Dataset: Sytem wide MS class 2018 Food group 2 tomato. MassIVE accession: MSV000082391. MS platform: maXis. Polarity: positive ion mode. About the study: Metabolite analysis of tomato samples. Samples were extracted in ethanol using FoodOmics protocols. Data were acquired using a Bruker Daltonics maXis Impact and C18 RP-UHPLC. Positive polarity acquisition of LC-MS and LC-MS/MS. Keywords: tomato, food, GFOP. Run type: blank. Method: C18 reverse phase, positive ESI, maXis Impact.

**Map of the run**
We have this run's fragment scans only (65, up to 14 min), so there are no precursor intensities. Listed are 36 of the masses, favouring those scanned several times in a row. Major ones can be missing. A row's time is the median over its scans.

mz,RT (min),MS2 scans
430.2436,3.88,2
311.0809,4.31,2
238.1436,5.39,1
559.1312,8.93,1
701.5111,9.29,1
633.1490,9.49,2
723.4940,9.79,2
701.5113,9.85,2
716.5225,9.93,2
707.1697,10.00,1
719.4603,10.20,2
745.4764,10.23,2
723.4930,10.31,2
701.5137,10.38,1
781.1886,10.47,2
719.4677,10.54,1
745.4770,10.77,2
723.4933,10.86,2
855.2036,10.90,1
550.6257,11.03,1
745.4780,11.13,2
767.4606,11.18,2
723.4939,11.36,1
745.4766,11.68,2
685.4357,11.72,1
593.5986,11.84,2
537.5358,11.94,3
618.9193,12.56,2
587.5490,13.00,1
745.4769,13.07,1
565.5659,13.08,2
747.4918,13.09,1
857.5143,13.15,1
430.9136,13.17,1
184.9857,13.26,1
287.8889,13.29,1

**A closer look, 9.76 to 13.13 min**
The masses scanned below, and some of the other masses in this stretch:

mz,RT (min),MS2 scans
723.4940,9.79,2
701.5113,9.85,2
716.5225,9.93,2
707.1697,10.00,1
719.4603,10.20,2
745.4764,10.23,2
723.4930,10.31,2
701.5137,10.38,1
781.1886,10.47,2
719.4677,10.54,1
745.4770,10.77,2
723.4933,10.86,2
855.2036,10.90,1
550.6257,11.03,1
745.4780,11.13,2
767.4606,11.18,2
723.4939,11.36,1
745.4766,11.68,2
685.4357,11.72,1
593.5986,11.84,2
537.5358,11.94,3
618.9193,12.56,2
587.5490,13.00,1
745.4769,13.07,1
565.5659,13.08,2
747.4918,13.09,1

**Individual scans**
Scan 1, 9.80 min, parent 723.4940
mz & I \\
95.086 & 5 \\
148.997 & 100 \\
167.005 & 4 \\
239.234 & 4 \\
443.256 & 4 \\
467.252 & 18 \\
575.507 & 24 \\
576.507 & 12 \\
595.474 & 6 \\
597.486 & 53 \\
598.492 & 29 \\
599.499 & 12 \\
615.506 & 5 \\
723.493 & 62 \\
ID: Fragments: 575.507 C37H67O4+, 467.252 C23H41NaO6P+, 148.997 C2H7NaO4P+. Tentatively CCCCCC=CCC=CCCCCCCCC(=O)OCC(COP(=O)(O)OCC)OC(=O)CCCCCCCCCCCCCCC or a related isomer (C39H73O8P, [M+Na]+). Confidence 0.53. Likely class: Glycerophospholipids.

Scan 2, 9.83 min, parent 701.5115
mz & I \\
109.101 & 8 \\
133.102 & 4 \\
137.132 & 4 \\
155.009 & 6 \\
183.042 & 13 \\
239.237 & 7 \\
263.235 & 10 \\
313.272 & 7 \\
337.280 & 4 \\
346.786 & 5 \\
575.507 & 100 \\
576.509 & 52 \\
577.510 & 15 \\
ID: Comes out with scan 1, and together they fit one molecule, C39H73O8P, as [M+Na]+ there and [M+H]+ here. The ion is then C39H74O8P+.

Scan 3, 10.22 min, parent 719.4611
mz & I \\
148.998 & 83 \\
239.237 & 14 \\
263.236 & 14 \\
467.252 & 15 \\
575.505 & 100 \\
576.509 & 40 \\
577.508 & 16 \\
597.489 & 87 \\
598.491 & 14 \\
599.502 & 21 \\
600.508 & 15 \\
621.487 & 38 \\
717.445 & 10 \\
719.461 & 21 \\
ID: Precursor loses H3PO4 to 621.487. Assigned product ions: 597.489 C37H66NaO4+, 148.998 C2H7NaO4P+. Ion C39H69NaO8P+, likely [M+Na]+ of C39H69O8P; structure open. Confidence 0.79.

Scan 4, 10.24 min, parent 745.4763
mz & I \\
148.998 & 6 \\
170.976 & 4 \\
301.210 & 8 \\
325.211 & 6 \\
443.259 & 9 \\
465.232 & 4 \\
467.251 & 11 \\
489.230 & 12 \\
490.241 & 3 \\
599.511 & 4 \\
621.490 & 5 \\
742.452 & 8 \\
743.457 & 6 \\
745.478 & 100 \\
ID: Ion formula probably C41H71NaO8P+. A better scan would help confirm this.

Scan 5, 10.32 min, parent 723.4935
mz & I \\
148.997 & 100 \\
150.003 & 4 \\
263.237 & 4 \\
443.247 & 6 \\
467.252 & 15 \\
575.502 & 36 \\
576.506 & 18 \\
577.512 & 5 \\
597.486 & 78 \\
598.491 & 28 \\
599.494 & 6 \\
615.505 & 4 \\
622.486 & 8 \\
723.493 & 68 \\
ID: Fragment formulas: 467.252 C23H41NaO6P+, 148.997 C2H7NaO4P+. Tentatively CCCCCC=CCC=CCCCCCCCC(=O)OCC(COP(=O)(O)OCC)OC(=O)CCCCCCCCCCCCCCC or a related isomer (C39H73O8P, [M+Na]+). Confidence 0.53. Likely class: Glycerophospholipids.

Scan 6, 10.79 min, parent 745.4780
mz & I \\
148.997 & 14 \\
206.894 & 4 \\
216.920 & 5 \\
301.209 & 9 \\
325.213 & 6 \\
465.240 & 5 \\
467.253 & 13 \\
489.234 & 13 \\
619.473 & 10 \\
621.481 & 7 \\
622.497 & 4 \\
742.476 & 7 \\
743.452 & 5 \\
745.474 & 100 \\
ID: Ion C41H71NaO8P+, likely [M+Na]+ of C41H71O8P; structure open. Confidence 0.87. Likely class: Glycerophospholipids. A better scan would help confirm this.

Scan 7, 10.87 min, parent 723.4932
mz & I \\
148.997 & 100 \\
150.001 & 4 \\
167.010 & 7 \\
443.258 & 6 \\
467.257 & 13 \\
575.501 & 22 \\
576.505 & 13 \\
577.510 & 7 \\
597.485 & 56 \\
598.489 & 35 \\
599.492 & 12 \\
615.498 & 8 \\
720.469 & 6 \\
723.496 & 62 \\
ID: Comes out with scan 6, and together they fit one molecule, C41H71O8P, as [M+Na]+ there and [M+H]+ here. Without that clue: Peaks explained: 443.258 C23H40O6P+, 148.997 C2H7NaO4P+. Tentatively CCCCCC=CCC=CCCCCCCCC(=O)OCC(COP(=O)(O)OCC)OC(=O)CCCCCCCCCCCCCCC or a related isomer (C39H73O8P, [M+Na]+). Confidence 0.53. Likely class: Glycerophospholipids.

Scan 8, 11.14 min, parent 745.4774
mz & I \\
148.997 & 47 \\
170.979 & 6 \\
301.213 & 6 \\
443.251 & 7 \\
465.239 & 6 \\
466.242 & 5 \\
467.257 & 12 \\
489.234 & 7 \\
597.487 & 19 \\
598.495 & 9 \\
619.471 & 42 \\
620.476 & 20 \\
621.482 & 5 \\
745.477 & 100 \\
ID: Fragments: 443.251 C21H41NaO6P+, 301.213 C18H30NaO2+, 148.997 C2H7NaO4P+. Ion formula probably C41H71NaO8P+. Confidence 0.54.

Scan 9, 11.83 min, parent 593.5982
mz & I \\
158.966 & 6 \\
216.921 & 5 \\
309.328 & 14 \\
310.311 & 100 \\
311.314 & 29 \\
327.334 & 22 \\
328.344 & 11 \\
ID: Fragments: 310.311 C20H40NO+, 309.328 C20H41N2+. Likely CCCCCCCCCCCCCCCCCC(=O)NCCNC(=O)CCCCCCCCCCCCCCCCC or a close isomer (C38H76N2O2, [M+H]+). Confidence 0.75. Likely class: Fatty Acyls.

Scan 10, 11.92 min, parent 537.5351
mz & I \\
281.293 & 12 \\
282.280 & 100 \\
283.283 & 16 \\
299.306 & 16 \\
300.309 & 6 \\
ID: Tentatively N-[2-(hexadecanoylamino)ethyl]hexadecanamide, CCCCCCCCCCCCCCCC(=O)NCCNC(=O)CCCCCCCCCCCCCCC or a related isomer (C34H68N2O2, [M+H]+). Confidence 0.68. Likely class: Fatty Acyls.

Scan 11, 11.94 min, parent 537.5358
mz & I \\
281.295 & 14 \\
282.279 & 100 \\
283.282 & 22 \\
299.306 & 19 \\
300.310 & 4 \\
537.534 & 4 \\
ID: Fragment formulas: 299.306 C18H39N2O+, 282.279 C18H36NO+, 281.295 C18H37N2+. Tentatively N-[2-(hexadecanoylamino)ethyl]hexadecanamide, CCCCCCCCCCCCCCCC(=O)NCCNC(=O)CCCCCCCCCCCCCCC or a related isomer (C34H68N2O2, [M+H]+). Confidence 0.68.

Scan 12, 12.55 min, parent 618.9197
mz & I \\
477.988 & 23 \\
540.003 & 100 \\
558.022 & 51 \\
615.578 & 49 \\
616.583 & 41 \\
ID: Likely inorganic or metal-containing ion. A better scan would help confirm this. Confidence 0.77.

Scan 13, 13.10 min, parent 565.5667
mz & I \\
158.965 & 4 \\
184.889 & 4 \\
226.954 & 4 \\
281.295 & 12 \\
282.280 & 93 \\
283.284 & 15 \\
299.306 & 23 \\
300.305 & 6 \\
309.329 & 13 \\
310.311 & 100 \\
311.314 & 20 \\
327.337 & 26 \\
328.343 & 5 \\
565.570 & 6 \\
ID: Fragments: 310.311 C20H40NO+, 282.280 C18H36NO+. Likely N-[2-(hexadecanoylamino)ethyl]octadecanamide, CCCCCCCCCCCCCCCCCC(=O)NCCNC(=O)CCCCCCCCCCCCCCC or a close isomer (C36H72N2O2, [M+H]+). Confidence 0.73. Likely class: Fatty Acyls.

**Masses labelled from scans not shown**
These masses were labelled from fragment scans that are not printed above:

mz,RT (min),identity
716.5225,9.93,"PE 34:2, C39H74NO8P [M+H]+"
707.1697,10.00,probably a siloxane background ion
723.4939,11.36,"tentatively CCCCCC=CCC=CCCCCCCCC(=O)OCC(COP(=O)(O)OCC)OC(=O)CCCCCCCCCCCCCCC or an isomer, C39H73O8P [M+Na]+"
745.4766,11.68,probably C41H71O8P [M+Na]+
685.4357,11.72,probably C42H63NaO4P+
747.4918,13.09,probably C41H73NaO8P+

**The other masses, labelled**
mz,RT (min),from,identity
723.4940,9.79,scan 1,"tentatively CCCCCC=CCC=CCCCCCCCC(=O)OCC(COP(=O)(O)OCC)OC(=O)CCCCCCCCCCCCCCC or an isomer, C39H73O8P [M+Na]+"
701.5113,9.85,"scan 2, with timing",probably [M+H]+ of the molecule that gives 723.4940 (C39H73O8P)
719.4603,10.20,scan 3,probably C39H69O8P [M+Na]+
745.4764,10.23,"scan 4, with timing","tentatively C41H71NaO8P+, though it may just be [M+2Na-H]+ of the molecule that gives 723.4930 (C39H73O8P)"
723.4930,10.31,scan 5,"tentatively CCCCCC=CCC=CCCCCCCCC(=O)OCC(COP(=O)(O)OCC)OC(=O)CCCCCCCCCCCCCCC or an isomer, C39H73O8P [M+Na]+"
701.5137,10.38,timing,probably [M+H]+ of the molecule that gives 723.4930 (C39H73O8P)
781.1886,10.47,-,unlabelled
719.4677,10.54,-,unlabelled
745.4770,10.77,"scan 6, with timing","probably C41H71O8P [M+Na]+, though it may just be [M+2Na-H]+ of the molecule that gives 723.4933 (C39H73O8P)"
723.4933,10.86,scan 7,"tentatively CCCCCC=CCC=CCCCCCCCC(=O)OCC(COP(=O)(O)OCC)OC(=O)CCCCCCCCCCCCCCC or an isomer, C39H73O8P [M+Na]+"
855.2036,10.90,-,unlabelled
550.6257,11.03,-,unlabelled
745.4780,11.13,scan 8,tentatively C41H71NaO8P+
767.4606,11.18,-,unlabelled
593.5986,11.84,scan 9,"likely CCCCCCCCCCCCCCCCCC(=O)NCCNC(=O)CCCCCCCCCCCCCCCCC or an isomer, C38H76N2O2 [M+H]+, usually a lab contaminant"
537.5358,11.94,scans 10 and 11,"tentatively N-[2-(hexadecanoylamino)ethyl]hexadecanamide or an isomer, C34H68N2O2 [M+H]+, usually a lab contaminant"
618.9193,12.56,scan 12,probably an inorganic or metal-containing ion
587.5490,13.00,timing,"probably [M+Na]+ of the molecule that gives 565.5659 (likely N-[2-(hexadecanoylamino)ethyl]octadecanamide or an isomer), usually a lab contaminant"
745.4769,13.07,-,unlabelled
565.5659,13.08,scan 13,"likely N-[2-(hexadecanoylamino)ethyl]octadecanamide or an isomer, C36H72N2O2 [M+H]+, usually a lab contaminant"

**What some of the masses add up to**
- At 9.79 min, 2 masses probably come from one molecule, tentatively CCCCCC=CCC=CCCCCCCCC(=O)OCC(COP(=O)(O)OCC)OC(=O)CCCCCCCCCCCCCCC or an isomer (C39H73O8P): 723.4940 [M+Na]+ and 701.5113 [M+H]+.
- At 10.31 min, 2 masses probably come from one molecule, tentatively CCCCCC=CCC=CCCCCCCCC(=O)OCC(COP(=O)(O)OCC)OC(=O)CCCCCCCCCCCCCCC or an isomer (C39H73O8P): 723.4930 [M+Na]+ and 701.5137 [M+H]+.
- At 13.08 min, 2 masses probably come from one molecule, likely N-[2-(hexadecanoylamino)ethyl]octadecanamide or an isomer (C36H72N2O2), usually a lab contaminant: 565.5659 [M+H]+ and 587.5490 [M+Na]+.